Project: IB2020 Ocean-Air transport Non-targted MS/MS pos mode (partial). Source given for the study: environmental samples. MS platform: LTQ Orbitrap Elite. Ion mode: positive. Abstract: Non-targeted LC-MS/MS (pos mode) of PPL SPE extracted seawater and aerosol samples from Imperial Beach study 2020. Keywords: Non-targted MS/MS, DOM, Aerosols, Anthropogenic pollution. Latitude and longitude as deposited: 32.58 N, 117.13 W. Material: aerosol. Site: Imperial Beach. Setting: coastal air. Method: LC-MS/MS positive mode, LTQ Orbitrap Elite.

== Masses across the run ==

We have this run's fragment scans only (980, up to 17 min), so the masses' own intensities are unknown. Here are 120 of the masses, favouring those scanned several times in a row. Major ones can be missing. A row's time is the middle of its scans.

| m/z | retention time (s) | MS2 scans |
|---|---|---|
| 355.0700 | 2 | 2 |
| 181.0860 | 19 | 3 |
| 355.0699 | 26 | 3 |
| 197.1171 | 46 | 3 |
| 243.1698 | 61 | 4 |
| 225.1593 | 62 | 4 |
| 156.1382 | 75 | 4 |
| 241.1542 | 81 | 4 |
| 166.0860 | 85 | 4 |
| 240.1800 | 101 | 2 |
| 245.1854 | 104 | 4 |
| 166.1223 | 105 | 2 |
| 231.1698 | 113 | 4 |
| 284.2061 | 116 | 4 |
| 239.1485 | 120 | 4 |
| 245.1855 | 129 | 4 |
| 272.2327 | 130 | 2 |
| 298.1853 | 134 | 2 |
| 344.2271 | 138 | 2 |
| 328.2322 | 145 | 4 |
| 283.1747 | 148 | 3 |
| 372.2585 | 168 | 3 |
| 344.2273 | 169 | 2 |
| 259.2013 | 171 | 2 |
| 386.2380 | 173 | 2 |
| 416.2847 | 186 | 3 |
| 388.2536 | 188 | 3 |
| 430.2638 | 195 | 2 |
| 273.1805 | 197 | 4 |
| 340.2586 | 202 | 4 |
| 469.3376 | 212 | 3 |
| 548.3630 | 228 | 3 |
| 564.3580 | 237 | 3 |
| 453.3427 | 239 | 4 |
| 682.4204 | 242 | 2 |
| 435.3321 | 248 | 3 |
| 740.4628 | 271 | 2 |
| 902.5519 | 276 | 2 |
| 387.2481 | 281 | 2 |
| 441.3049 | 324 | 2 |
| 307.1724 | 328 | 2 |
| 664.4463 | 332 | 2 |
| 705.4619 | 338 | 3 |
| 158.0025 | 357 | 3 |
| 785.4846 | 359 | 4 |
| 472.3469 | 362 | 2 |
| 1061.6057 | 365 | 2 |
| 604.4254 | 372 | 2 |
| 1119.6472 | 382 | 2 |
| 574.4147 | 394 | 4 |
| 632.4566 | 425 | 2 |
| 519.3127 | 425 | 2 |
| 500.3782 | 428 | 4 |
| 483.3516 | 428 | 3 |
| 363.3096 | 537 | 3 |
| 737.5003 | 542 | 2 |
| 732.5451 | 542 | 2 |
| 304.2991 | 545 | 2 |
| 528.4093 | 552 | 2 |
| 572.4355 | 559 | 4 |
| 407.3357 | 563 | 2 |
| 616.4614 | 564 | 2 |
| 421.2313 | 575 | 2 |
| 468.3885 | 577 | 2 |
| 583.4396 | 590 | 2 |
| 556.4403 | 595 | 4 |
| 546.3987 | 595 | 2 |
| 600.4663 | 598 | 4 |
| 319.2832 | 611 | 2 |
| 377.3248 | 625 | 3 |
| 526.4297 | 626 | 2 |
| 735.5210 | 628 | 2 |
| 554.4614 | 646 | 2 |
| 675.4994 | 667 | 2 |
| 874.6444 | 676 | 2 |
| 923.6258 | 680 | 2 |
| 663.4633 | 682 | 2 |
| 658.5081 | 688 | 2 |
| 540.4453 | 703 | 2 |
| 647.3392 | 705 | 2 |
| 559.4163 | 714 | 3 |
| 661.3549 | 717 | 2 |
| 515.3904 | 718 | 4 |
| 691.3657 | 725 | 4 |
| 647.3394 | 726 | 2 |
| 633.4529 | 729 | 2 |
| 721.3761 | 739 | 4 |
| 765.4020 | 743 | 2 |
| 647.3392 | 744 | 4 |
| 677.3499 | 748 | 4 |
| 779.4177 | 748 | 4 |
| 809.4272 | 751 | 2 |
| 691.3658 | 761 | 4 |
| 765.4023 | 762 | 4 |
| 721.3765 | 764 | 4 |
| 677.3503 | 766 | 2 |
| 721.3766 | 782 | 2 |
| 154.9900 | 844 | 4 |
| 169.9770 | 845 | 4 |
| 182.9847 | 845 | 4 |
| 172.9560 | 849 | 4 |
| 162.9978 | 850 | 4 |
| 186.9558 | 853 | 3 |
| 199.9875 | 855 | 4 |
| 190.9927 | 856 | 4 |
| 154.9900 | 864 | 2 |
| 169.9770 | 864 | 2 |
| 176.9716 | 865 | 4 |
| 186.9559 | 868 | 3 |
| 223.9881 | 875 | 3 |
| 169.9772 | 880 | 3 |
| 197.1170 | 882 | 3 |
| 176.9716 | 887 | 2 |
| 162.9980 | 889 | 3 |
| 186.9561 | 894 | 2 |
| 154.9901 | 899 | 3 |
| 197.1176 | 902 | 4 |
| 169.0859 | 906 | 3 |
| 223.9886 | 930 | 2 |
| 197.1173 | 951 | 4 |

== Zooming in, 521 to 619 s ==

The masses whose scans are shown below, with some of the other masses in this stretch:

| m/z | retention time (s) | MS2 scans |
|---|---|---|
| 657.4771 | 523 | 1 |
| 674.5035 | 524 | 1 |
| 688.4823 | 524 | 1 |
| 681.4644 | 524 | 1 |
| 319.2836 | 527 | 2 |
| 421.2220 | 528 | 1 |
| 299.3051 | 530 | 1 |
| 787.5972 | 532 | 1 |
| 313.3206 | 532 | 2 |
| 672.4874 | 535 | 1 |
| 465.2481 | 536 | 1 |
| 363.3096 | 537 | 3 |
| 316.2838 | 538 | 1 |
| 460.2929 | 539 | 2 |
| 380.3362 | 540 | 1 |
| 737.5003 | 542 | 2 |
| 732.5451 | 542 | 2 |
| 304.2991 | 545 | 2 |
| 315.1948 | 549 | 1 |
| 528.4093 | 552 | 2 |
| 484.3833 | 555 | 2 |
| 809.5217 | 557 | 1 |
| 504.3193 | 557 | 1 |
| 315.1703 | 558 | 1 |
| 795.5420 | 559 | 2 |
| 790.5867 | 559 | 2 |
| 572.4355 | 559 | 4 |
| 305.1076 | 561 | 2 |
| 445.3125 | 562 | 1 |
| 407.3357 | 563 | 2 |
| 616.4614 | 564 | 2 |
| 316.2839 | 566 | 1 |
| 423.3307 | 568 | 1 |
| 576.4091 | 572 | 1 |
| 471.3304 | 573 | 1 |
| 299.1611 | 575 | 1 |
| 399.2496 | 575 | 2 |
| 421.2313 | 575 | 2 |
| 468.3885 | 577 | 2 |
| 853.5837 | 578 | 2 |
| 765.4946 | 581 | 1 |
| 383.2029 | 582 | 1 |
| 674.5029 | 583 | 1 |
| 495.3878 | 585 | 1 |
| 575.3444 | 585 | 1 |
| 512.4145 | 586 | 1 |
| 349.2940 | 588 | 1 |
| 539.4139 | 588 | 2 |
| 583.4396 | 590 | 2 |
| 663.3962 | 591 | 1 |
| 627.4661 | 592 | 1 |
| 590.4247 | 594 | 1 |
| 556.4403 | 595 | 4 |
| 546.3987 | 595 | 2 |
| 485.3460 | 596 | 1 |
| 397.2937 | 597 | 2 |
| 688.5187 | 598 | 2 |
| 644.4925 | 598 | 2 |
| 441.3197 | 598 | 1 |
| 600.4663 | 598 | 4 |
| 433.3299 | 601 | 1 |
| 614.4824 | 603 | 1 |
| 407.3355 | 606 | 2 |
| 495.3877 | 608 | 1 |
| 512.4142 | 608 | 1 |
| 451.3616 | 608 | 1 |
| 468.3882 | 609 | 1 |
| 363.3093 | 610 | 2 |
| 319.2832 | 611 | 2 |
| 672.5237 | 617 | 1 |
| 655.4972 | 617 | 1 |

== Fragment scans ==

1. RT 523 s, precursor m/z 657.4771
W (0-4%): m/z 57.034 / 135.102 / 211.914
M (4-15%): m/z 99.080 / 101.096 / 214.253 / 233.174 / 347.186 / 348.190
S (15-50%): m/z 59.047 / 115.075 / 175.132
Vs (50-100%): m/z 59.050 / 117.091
Tentatively PPG (11), CC(O)COC(C)COC(C)COC(C)COC(C)COC(C)COC(C)COC(C)COC(C)COC(C)COC(C)CO (C33H68O12, [M+H]+). A better scan would help confirm this. Confidence 0.55.
Assigned peaks: 59.050 C3H7O+; 99.080 C6H11O+; 101.096 C6H13O+; 115.075 C6H11O2+; 117.091 C6H13O2+; 175.132 C9H19O3+; 233.174 C12H25O4+
Possible structures for C33H68O12 [M+H]+ (probability): PPG (11), CC(O)COC(C)COC(C)COC(C)COC(C)COC(C)COC(C)COC(C)COC(C)COC(C)COC(C)CO 55%; something else 45%

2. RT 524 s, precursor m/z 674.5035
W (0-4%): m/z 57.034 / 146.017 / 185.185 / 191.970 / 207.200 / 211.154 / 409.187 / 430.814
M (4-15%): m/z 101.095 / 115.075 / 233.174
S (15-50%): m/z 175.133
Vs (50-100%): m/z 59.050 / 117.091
Appears at about the same time as scan 1, and the two masses fit one molecule, C33H68O12, as [M+H]+ there and [M+NH4]+ here. PPG (11), CC(O)COC(C)COC(C)COC(C)COC(C)COC(C)COC(C)COC(C)COC(C)COC(C)COC(C)CO; C33H68O12, [M+NH4]+. No standard was run. Confidence 0.92. Class: Organooxygen compounds.
Assigned peaks: 59.050 C3H7O+; 101.095 C6H13O+; 115.075 C6H11O2+; 117.091 C6H13O2+; 175.133 C9H19O3+; 233.174 C12H25O4+
Possible structures for C33H68O12 [M+NH4]+ (probability): PPG (11), CC(O)COC(C)COC(C)COC(C)COC(C)COC(C)COC(C)COC(C)COC(C)COC(C)COC(C)CO 92%; something else 8%

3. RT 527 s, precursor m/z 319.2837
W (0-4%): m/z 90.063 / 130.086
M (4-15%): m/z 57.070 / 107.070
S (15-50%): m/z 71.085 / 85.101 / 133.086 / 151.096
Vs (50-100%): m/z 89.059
[M+H]+, C18H38O4, CCCCCCCCCCCCOCCOCCOCCO, Triethylene Glycol Monododecyl Ether [level 2] Chain isomers are possible.
Assigned peaks: 57.070 C4H9+; 71.085 C5H11+; 85.101 C6H13+; 107.070 C4H11O3+; 151.096 C6H15O4+

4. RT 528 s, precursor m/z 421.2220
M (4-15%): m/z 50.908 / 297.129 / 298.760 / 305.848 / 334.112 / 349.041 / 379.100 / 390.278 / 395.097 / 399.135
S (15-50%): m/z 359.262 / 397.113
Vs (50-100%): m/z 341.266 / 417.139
Composition C18H38NaO7S+; not identified further. A better scan would help confirm this.

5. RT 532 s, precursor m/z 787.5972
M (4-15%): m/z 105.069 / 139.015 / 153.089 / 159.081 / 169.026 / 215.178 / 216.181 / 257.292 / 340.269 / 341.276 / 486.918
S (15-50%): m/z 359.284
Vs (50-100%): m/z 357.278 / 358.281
Best ion formula, uncertain: C48H81O8+. What was isolated is the M+2 isotope of that ion.

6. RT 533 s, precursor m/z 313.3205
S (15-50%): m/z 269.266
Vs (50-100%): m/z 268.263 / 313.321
[M+H]+ of C19H40N2O; probably N-[3-(dimethylamino)propyl]tetradecanamide, CCCCCCCCCCCCCC(=O)NCCCN(C)C or a near isomer. Confidence 0.81. Class: Fatty Acyls.
Assigned peaks: 268.263 C17H34NO+; 313.321 C19H41N2O+ precursor

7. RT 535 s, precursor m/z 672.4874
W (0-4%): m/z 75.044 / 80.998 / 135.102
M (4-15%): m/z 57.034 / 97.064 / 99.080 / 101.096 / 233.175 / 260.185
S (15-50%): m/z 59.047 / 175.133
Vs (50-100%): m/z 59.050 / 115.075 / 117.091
Ion C33H70NO12+, likely [M+NH4]+ of C33H66O12; structure open. Confidence 0.93.
Assigned peaks: 57.034 C3H5O+; 59.050 C3H7O+; 97.064 C6H9O+; 99.080 C6H11O+; 101.096 C6H13O+; 115.075 C6H11O2+; 117.091 C6H13O2+; 175.133 C9H19O3+; 233.175 C12H25O4+; 260.185 C13H26NO4+

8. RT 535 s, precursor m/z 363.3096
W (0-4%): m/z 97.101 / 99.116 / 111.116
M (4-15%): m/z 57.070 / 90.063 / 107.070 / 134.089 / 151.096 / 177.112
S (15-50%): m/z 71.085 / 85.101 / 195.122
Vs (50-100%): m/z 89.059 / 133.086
Tentatively 3,6,9,12-Tetraoxatetracosan-1-ol, CCCCCCCCCCCCOCCOCCOCCOCCO or a related isomer (C20H42O5, [M+H]+). Confidence 0.55. Class: Organooxygen compounds.
Assigned peaks: 57.070 C4H9+; 71.085 C5H11+; 85.101 C6H13+; 107.070 C4H11O3+; 151.096 C6H15O4+; 195.122 C8H19O5+

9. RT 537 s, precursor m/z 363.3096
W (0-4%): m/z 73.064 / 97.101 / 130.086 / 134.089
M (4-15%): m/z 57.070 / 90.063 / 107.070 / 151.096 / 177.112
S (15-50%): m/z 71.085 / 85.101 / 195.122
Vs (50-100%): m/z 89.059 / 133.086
Formula C20H42O5, ion [M+H]+. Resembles 3,6,9,12-Tetraoxatetracosan-1-ol (C(COCCOCCOCCCCCCCCCCCC)OCCO) but not peak for peak; possibly an isomer. Branching and double-bond position are not determined by this spectrum.
Assigned peaks: 57.070 C4H9+; 71.085 C5H11+; 73.064 C4H9O+; 85.101 C6H13+; 97.101 C7H13+; 107.070 C4H11O3+; 151.096 C6H15O4+; 195.122 C8H19O5+

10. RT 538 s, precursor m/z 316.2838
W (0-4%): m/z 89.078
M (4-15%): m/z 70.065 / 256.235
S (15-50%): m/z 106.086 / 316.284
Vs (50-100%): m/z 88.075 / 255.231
Ion C18H38NO3+, likely [M+H]+ of C18H37NO3; structure open. Confidence 0.97.
Assigned peaks: 70.065 C4H8N+; 88.075 C4H10NO+; 106.086 C4H12NO2+; 255.231 C16H31O2+; 316.284 C18H38NO3+ precursor

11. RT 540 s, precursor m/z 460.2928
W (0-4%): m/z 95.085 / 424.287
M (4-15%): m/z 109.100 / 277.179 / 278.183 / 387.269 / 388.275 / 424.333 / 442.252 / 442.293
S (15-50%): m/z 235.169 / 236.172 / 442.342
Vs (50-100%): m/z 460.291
Low-mass fragments fit 109.100 C8H13+, 95.085 C7H11+.

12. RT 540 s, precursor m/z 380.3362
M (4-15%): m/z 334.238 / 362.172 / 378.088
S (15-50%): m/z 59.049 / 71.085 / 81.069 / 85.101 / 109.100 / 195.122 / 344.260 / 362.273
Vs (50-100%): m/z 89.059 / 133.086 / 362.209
Elutes with scan 8, and together they fit one molecule, C20H42O5, as [M+H]+ there and [M+NH4]+ here. [M+NH4]+ of C20H42O5; probably 3,6,9,12-Tetraoxatetracosan-1-ol, CCCCCCCCCCCCOCCOCCOCCOCCO or a near isomer. Confidence 0.79. Class: Organooxygen compounds.
Assigned peaks: 59.049 C3H7O+; 71.085 C5H11+; 81.069 C6H9+; 85.101 C6H13+; 109.100 C8H13+; 195.122 C8H19O5+

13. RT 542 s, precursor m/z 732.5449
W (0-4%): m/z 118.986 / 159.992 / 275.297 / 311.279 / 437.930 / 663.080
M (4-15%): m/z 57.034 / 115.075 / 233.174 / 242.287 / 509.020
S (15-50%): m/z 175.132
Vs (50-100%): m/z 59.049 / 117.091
PPG (12), CC(O)COC(C)COC(C)COC(C)COC(C)COC(C)COC(C)COC(C)COC(C)COC(C)COC(C)COC(C)CO; C36H74O13, [M+NH4]+. No standard was run. Confidence 0.93. Class: Organooxygen compounds.
Assigned peaks: 57.034 C3H5O+; 59.049 C3H7O+; 115.075 C6H11O2+; 117.091 C6H13O2+; 175.132 C9H19O3+; 233.174 C12H25O4+
Possible structures for C36H74O13 [M+NH4]+ (probability): PPG (12), CC(O)COC(C)COC(C)COC(C)COC(C)COC(C)COC(C)COC(C)COC(C)COC(C)COC(C)COC(C)CO 93%; something else 7%

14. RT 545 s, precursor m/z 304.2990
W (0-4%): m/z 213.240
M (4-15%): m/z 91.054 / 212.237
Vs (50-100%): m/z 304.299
Benzododecinium, CCCCCCCCCCCC[N+](C)(C)Cc1ccccc1 or a close isomer (C21H38N, [M]+). Confidence 0.97. Class: Benzene and substituted derivatives.
Assigned peaks: 91.054 C7H7+; 212.237 C14H30N+; 304.299 C21H38N+ precursor

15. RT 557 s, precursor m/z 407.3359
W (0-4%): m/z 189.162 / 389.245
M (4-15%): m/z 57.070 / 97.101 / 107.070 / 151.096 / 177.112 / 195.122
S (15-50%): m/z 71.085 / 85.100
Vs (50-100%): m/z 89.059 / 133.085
Level 3: C22H46O6 | [M+H]+ | Laureth-5 or isomer | CCCCCCCCCCCCOCCOCCOCCOCCOCCO Branching and double-bond position are not determined by this spectrum.
Assigned peaks: 57.070 C4H9+; 71.085 C5H11+; 85.100 C6H13+; 97.101 C7H13+; 151.096 C6H15O4+; 195.122 C8H19O5+

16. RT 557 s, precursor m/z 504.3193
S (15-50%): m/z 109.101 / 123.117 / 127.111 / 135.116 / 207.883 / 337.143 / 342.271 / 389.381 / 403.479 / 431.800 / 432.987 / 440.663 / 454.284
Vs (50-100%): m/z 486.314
Low-mass fragments fit 127.111 C8H15O+, 123.117 C9H15+, 109.101 C8H13+.

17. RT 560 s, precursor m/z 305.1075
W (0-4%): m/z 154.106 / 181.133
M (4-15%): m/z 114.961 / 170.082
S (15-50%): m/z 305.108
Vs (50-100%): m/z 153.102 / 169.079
diazinon, CCOP(=S)(OCC)Oc1cc(C)nc(C(C)C)n1; C12H21N2O3PS, [M+H]+. No standard was run. Confidence 0.93. Class: Carboxylic acids and derivatives.
Assigned peaks: 114.961 H4O3PS+; 169.079 C8H13N2S+; 305.108 C12H22N2O3PS+ precursor
Possible structures for C12H21N2O3PS [M+H]+ (probability): diazinon, CCOP(=S)(OCC)Oc1cc(C)nc(C(C)C)n1 93%; something else 7%

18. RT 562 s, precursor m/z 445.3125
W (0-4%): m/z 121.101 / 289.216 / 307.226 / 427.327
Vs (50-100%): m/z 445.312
Tentatively CCCCCCCCCCOCCOCCOCCOCCOCCOCCO or a related isomer (C22H46O7, [M+Na]+). Confidence 0.52. Class: Organooxygen compounds. This ion alone may not settle the call.
Assigned peaks: 121.101 C9H13+; 307.226 C19H31O3+; 445.312 C22H46NaO7+ precursor

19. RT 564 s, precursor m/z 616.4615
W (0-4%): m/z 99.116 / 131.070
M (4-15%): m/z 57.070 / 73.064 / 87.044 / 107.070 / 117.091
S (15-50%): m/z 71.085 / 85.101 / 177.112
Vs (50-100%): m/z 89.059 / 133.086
Ion C30H66NO11+, likely [M+NH4]+ of C30H62O11; structure open. Confidence 0.98. Class: Organooxygen compounds.
Assigned peaks: 57.070 C4H9+; 71.085 C5H11+; 73.064 C4H9O+; 85.101 C6H13+; 87.044 C4H7O2+; 89.059 C4H9O2+; 107.070 C4H11O3+; 117.091 C6H13O2+; 133.086 C6H13O3+; 177.112 C8H17O4+
Possible structures for C30H62O11 [M+NH4]+ (probability): CCCCCCCCCCOCCOCCOCCOCCOCCOCCOCCOCCOCCOCCO 46%; something else 54%

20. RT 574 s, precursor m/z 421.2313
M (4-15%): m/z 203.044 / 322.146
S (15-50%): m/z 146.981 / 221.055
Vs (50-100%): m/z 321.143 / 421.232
Ion C18H39NaO7P+, likely [M+Na]+ of C18H39O7P; structure open. Confidence 1.00. Class: Organic phosphoric acids and derivatives.
Assigned peaks: 146.981 C2H5NaO4P+; 203.044 C6H13NaO4P+; 221.055 C6H15NaO5P+; 321.143 C12H27NaO6P+; 421.232 C18H39NaO7P+ precursor
Possible structures for C18H39O7P [M+Na]+ (probability): Tri(butoxyethyl)phosphate, CCCCOCCOP(=O)(OCCOCCCC)OCCOCCCC 17%; something else 83%

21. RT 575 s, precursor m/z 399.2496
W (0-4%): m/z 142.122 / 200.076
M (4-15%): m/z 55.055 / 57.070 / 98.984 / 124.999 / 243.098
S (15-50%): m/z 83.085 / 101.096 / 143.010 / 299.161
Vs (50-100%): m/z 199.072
Elutes with scan 20, and together they fit one molecule, C18H39O7P, as [M+Na]+ there and [M+H]+ here. [M+H]+, C18H39O7P, CCCCOCCOP(=O)(OCCOCCCC)OCCOCCCC, Tri(butoxyethyl)phosphate [level 2].
Assigned peaks: 57.070 C4H9+; 83.085 C6H11+; 98.984 H4O4P+; 101.096 C6H13O+; 124.999 C2H6O4P+; 143.010 C2H8O5P+; 199.072 C6H16O5P+; 243.098 C8H20O6P+; 299.161 C12H28O6P+

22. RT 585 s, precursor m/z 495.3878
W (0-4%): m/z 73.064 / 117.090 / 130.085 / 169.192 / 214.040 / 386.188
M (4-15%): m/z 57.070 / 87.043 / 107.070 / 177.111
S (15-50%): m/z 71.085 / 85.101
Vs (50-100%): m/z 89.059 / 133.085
Composition C26H55O8+; not identified further. Confidence 0.99. Class: Organooxygen compounds.
Assigned peaks: 57.070 C4H9+; 71.085 C5H11+; 85.101 C6H13+; 87.043 C4H7O2+; 89.059 C4H9O2+; 107.070 C4H11O3+; 133.085 C6H13O3+; 177.111 C8H17O4+

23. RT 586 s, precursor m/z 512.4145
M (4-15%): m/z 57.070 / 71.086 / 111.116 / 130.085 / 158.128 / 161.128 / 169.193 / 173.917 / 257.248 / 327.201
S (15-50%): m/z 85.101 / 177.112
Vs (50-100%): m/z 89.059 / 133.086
Tentatively Dodecylheptaglycol, CCCCCCCCCCCCOCCOCCOCCOCCOCCOCCOCCO or a related isomer (C26H54O8, [M+NH4]+). Confidence 0.67. Class: Organooxygen compounds.
Assigned peaks: 57.070 C4H9+; 71.086 C5H11+; 85.101 C6H13+; 89.059 C4H9O2+; 111.116 C8H15+; 133.086 C6H13O3+; 177.112 C8H17O4+; 257.248 C16H33O2+; 327.201 C14H31O8+

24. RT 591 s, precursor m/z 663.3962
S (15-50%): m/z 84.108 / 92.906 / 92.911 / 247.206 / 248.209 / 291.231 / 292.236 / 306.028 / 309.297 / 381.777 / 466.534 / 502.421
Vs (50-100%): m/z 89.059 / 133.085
Tentatively CCCCCCCCCCCCOCCOCCOCCOCCOCCOCCOCCOCCOCCOS(=O)(=O)O or a related isomer (C30H62O13S, [M+H]+).

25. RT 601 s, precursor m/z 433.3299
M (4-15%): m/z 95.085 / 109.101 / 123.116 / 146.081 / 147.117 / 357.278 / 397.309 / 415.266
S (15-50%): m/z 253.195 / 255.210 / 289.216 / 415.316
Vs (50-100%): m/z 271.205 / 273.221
Ion C27H45O4+, likely [M+H]+ of C27H44O4; structure open. Confidence 0.93.
Assigned peaks: 95.085 C7H11+; 109.101 C8H13+; 123.116 C9H15+; 147.117 C11H15+; 255.210 C19H27+; 271.205 C19H27O+; 273.221 C19H29O+; 289.216 C19H29O2+; 357.278 C24H37O2+; 397.309 C27H41O2+

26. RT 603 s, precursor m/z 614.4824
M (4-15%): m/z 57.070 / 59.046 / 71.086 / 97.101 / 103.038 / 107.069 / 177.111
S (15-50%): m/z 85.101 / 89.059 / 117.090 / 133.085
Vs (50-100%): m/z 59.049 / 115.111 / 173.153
Ion C31H68NO10+, likely [M+NH4]+ of C31H64O10; structure open. Confidence 0.96. Class: Organooxygen compounds.
Assigned peaks: 57.070 C4H9+; 59.049 C3H7O+; 71.086 C5H11+; 85.101 C6H13+; 89.059 C4H9O2+; 97.101 C7H13+; 103.038 C4H7O3+; 107.069 C4H11O3+; 115.111 C7H15O+; 117.090 C6H13O2+; 133.085 C6H13O3+; 173.153 C10H21O2+; 177.111 C8H17O4+

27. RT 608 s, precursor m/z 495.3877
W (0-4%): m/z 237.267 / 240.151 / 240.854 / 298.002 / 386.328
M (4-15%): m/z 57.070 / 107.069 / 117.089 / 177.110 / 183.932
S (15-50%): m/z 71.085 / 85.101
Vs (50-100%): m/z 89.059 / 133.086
Ion C26H55O8+, likely [M+H]+ of C26H54O8; structure open. Confidence 0.96.
Assigned peaks: 57.070 C4H9+; 71.085 C5H11+; 85.101 C6H13+; 89.059 C4H9O2+; 107.069 C4H11O3+; 133.086 C6H13O3+
Possible structures for C26H54O8 [M+H]+ (probability): Dodecylheptaglycol, CCCCCCCCCCCCOCCOCCOCCOCCOCCOCCOCCO 50%; something else 50%

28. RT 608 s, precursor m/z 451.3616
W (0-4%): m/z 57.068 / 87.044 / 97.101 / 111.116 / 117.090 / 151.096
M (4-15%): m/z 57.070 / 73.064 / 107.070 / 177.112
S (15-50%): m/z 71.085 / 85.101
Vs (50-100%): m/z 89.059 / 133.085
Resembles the [M+H]+ spectrum of Laureth-5 (CCCCCCCCCCCCOCCOCCOCCOCCOCCO, m/z 407.3367); the precursor differs by +C2H4O. Ion C24H51O7+, neutral C24H50O7. The scaffold is a hypothesis.
Assigned peaks: 57.070 C4H9+; 71.085 C5H11+; 73.064 C4H9O+; 85.101 C6H13+; 87.044 C4H7O2+; 97.101 C7H13+; 111.116 C8H15+; 117.090 C6H13O2+; 151.096 C6H15O4+

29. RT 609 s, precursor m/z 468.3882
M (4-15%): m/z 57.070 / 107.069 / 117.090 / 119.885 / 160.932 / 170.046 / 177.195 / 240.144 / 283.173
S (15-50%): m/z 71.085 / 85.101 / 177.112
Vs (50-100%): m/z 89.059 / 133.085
Comes out with scan 28, and together they fit one molecule, C24H50O7, as [M+H]+ there and [M+NH4]+ here. Tentatively Hexaethylene glycol monododecyl ether, CCCCCCCCCCCCOCCOCCOCCOCCOCCOCCO or a related isomer (C24H50O7, [M+NH4]+). Confidence 0.54. Class: Organooxygen compounds.
Assigned peaks: 57.070 C4H9+; 71.085 C5H11+; 85.101 C6H13+; 107.069 C4H11O3+; 117.090 C6H13O2+; 240.144 C9H22NO6+

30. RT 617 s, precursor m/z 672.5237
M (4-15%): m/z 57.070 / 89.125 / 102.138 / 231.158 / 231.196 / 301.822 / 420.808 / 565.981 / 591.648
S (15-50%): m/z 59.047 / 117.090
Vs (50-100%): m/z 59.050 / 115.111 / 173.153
Ion C34H74NO11+, likely [M+NH4]+ of C34H70O11; structure open. Confidence 0.82. Class: Organooxygen compounds.
Assigned peaks: 57.070 C4H9+; 59.050 C3H7O+; 115.111 C7H15O+; 117.090 C6H13O2+; 173.153 C10H21O2+; 231.158 C12H23O4+
Possible structures for C34H70O11 [M+NH4]+ (probability): CCCCOC(C)COC(C)COC(C)COC(C)COC(C)COC(C)COC(C)COC(C)COC(C)COC(C)CO 23%; CCCCOCC(C)OCC(C)OCC(C)OCC(C)OCC(C)OCC(C)OCC(C)OCC(C)OCC(C)OCC(C)O (in silico) 15%; something else 62%

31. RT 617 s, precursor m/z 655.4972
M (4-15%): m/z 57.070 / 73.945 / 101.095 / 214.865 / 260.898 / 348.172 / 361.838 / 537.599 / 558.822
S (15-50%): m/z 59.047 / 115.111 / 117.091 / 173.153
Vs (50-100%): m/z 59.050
Comes out with scan 30, and the two masses fit one molecule, C34H70O11, as [M+NH4]+ there and [M+H]+ here. That would make the ion C34H71O11+.
Assigned peaks: 57.070 C4H9+; 59.050 C3H7O+; 101.095 C6H13O+; 115.111 C7H15O+; 117.091 C6H13O2+; 173.153 C10H21O2+
Possible structures for C34H70O11 [M+H]+ (probability): CCCCOC(C)COC(C)COC(C)COC(C)COC(C)COC(C)COC(C)COC(C)COC(C)COC(C)CO 25%; CCCCOCC(C)OCC(C)OCC(C)OCC(C)OCC(C)OCC(C)OCC(C)OCC(C)OCC(C)OCC(C)O (in silico) 13%; something else 62%

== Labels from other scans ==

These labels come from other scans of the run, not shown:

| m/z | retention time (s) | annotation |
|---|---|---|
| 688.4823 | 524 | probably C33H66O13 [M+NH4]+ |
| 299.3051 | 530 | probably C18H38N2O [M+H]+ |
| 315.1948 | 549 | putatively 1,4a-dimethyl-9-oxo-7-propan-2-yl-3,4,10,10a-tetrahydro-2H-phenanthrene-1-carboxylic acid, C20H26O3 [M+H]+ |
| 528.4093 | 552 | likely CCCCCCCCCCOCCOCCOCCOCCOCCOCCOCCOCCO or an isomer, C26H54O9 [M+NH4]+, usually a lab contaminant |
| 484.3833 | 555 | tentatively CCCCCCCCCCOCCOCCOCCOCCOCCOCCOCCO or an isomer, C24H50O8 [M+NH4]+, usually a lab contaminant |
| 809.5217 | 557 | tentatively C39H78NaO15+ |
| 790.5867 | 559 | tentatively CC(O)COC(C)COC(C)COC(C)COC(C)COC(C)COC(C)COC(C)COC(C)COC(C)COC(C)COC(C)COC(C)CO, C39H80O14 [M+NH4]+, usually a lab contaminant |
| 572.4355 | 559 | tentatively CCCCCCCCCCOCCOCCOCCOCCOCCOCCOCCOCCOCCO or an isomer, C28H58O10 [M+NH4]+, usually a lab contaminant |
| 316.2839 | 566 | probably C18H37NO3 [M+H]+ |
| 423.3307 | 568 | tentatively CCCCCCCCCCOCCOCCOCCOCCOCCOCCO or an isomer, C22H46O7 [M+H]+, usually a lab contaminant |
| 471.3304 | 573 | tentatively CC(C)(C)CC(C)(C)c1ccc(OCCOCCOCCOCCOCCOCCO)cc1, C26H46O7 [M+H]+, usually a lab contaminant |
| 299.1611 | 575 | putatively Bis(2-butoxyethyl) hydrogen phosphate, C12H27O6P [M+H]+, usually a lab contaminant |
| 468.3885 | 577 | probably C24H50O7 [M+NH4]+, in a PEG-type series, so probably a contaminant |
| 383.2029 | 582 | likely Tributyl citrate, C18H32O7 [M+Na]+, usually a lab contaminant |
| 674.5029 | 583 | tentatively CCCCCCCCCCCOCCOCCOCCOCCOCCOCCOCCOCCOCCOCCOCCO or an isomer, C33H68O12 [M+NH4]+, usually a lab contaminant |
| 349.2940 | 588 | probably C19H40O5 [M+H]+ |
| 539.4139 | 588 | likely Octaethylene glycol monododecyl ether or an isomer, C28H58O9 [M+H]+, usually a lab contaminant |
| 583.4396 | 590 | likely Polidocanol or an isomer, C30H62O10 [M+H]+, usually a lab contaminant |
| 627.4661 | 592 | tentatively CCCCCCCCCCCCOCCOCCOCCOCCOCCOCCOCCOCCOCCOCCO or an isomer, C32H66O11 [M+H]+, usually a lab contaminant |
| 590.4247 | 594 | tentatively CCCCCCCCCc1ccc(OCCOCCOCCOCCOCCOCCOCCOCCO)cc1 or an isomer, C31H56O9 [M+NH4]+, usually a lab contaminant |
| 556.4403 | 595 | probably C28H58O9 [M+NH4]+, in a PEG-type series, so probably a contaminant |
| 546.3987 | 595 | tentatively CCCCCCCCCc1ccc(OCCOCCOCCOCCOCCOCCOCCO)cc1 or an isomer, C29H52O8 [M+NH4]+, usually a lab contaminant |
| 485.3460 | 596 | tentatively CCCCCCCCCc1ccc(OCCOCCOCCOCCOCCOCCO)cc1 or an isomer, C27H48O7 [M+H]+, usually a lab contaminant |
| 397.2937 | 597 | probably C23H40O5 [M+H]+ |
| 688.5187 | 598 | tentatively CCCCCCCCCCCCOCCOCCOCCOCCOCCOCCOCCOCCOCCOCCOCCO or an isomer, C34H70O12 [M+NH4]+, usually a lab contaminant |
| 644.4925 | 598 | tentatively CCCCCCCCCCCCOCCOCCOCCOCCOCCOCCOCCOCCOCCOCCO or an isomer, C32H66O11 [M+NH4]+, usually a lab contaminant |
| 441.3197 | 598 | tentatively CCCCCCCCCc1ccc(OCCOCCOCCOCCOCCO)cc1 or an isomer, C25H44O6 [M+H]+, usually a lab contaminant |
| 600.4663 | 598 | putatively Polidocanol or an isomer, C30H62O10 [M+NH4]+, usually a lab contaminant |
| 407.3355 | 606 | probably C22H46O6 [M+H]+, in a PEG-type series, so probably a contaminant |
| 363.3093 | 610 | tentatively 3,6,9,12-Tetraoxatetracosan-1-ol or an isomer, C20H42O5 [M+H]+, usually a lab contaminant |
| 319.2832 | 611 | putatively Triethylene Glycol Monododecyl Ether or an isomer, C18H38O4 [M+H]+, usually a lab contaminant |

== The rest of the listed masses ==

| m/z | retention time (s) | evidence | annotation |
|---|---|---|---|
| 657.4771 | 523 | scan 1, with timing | probably [M+H]+ of the molecule that gives 674.5035 (PPG (11)), usually a lab contaminant |
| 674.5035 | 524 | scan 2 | PPG (11), C33H68O12 [M+NH4]+, usually a lab contaminant |
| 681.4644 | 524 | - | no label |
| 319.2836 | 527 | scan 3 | putatively Triethylene Glycol Monododecyl Ether or an isomer, C18H38O4 [M+H]+, usually a lab contaminant |
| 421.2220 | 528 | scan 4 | probably C18H38NaO7S+ |
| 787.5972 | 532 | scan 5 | perhaps an isotope peak of C48H81O8+ |
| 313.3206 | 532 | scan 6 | likely N-[3-(dimethylamino)propyl]tetradecanamide or an isomer, C19H40N2O [M+H]+, usually a lab contaminant |
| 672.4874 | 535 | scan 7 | probably C33H66O12 [M+NH4]+ |
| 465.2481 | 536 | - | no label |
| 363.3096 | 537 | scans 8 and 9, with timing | probably [M+H]+ of the molecule that gives 380.3362 (likely 3,6,9,12-Tetraoxatetracosan-1-ol or an isomer), usually a lab contaminant |
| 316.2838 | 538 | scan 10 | probably C18H37NO3 [M+H]+ |
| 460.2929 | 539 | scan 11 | no label |
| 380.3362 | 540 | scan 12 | likely 3,6,9,12-Tetraoxatetracosan-1-ol or an isomer, C20H42O5 [M+NH4]+, usually a lab contaminant |
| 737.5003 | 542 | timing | probably [M+Na]+ of the molecule that gives 732.5451 (PPG (12)), usually a lab contaminant |
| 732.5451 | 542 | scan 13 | PPG (12), C36H74O13 [M+NH4]+, usually a lab contaminant |
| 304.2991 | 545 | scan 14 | Benzododecinium or an isomer, C21H38N [M]+, usually a lab contaminant |
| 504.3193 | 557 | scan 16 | no label |
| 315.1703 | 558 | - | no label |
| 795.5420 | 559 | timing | probably [M+Na]+ of the molecule that gives 790.5867 (C39H80O14), usually a lab contaminant |
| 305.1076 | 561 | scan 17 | diazinon, C12H21N2O3PS [M+H]+ |
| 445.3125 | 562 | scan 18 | tentatively CCCCCCCCCCOCCOCCOCCOCCOCCOCCO or an isomer, C22H46O7 [M+Na]+, usually a lab contaminant |
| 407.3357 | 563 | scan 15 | tentatively Laureth-5 or an isomer, C22H46O6 [M+H]+, usually a lab contaminant |
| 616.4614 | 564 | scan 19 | probably C30H62O11 [M+NH4]+ |
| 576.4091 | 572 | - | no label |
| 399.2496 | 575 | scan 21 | putatively Tri(butoxyethyl)phosphate, C18H39O7P [M+H]+, usually a lab contaminant |
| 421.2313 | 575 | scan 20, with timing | probably [M+Na]+ of the molecule that gives 399.2496 (putatively Tri(butoxyethyl)phosphate), usually a lab contaminant |
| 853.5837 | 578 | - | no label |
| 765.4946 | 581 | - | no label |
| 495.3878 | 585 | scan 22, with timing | probably [M+H]+ of the molecule that gives 512.4145 (tentatively Dodecylheptaglycol or an isomer), usually a lab contaminant |
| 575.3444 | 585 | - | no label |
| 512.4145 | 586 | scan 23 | tentatively Dodecylheptaglycol or an isomer, C26H54O8 [M+NH4]+, usually a lab contaminant |
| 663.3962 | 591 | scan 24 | tentatively CCCCCCCCCCCCOCCOCCOCCOCCOCCOCCOCCOCCOCCOS(=O)(=O)O or an isomer, C30H62O13S [M+H]+, usually a lab contaminant |
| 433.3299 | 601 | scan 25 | probably C27H44O4 [M+H]+ |
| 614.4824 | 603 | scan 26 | probably C31H64O10 [M+NH4]+, in a PEG-type series, so probably a contaminant |
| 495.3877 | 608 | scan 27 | probably C26H54O8 [M+H]+, in a PEG-type series, so probably a contaminant |
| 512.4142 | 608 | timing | probably [M+NH4]+ of the molecule that gives 495.3877 (C26H54O8), in a PEG-type series, so probably a contaminant |
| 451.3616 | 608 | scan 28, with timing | probably [M+H]+ of the molecule that gives 468.3882 (tentatively Hexaethylene glycol monododecyl ether or an isomer), usually a lab contaminant |
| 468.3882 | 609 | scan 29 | tentatively Hexaethylene glycol monododecyl ether or an isomer, C24H50O7 [M+NH4]+, usually a lab contaminant |
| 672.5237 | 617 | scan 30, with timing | probably [M+NH4]+ of the molecule that gives 655.4972 (C34H70O11) |
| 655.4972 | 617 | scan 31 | probably C34H70O11 [M+H]+ |

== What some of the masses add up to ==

- At 524 s, 2 masses probably come from one molecule, PPG (11) (C33H68O12), usually a lab contaminant: 674.5035 [M+NH4]+ and 657.4771 [M+H]+.
- At 540 s, 2 masses probably come from one molecule, likely 3,6,9,12-Tetraoxatetracosan-1-ol or an isomer (C20H42O5), usually a lab contaminant: 380.3362 [M+NH4]+ and 363.3096 [M+H]+.
- At 542 s, 2 masses probably come from one molecule, PPG (12) (C36H74O13), usually a lab contaminant: 732.5451 [M+NH4]+ and 737.5003 [M+Na]+.
- At 559 s, 2 masses probably come from one molecule, tentatively CC(O)COC(C)COC(C)COC(C)COC(C)COC(C)COC(C)COC(C)COC(C)COC(C)COC(C)COC(C)COC(C)CO (C39H80O14), usually a lab contaminant: 790.5867 [M+NH4]+ and 795.5420 [M+Na]+.
- At 575 s, 2 masses probably come from one molecule, putatively Tri(butoxyethyl)phosphate (C18H39O7P), usually a lab contaminant: 399.2496 [M+H]+ and 421.2313 [M+Na]+.
- At 586 s, 2 masses probably come from one molecule, tentatively Dodecylheptaglycol or an isomer (C26H54O8), usually a lab contaminant: 512.4145 [M+NH4]+ and 495.3878 [M+H]+.
- At 608 s, 2 masses probably come from one molecule, C26H54O8, in a PEG-type series, so probably a contaminant: 495.3877 [M+H]+ and 512.4142 [M+NH4]+.
- At 609 s, 2 masses probably come from one molecule, tentatively Hexaethylene glycol monododecyl ether or an isomer (C24H50O7), usually a lab contaminant: 468.3882 [M+NH4]+ and 451.3616 [M+H]+.
- At 617 s, 2 masses probably come from one molecule, C34H70O11: 655.4972 [M+H]+ and 672.5237 [M+NH4]+.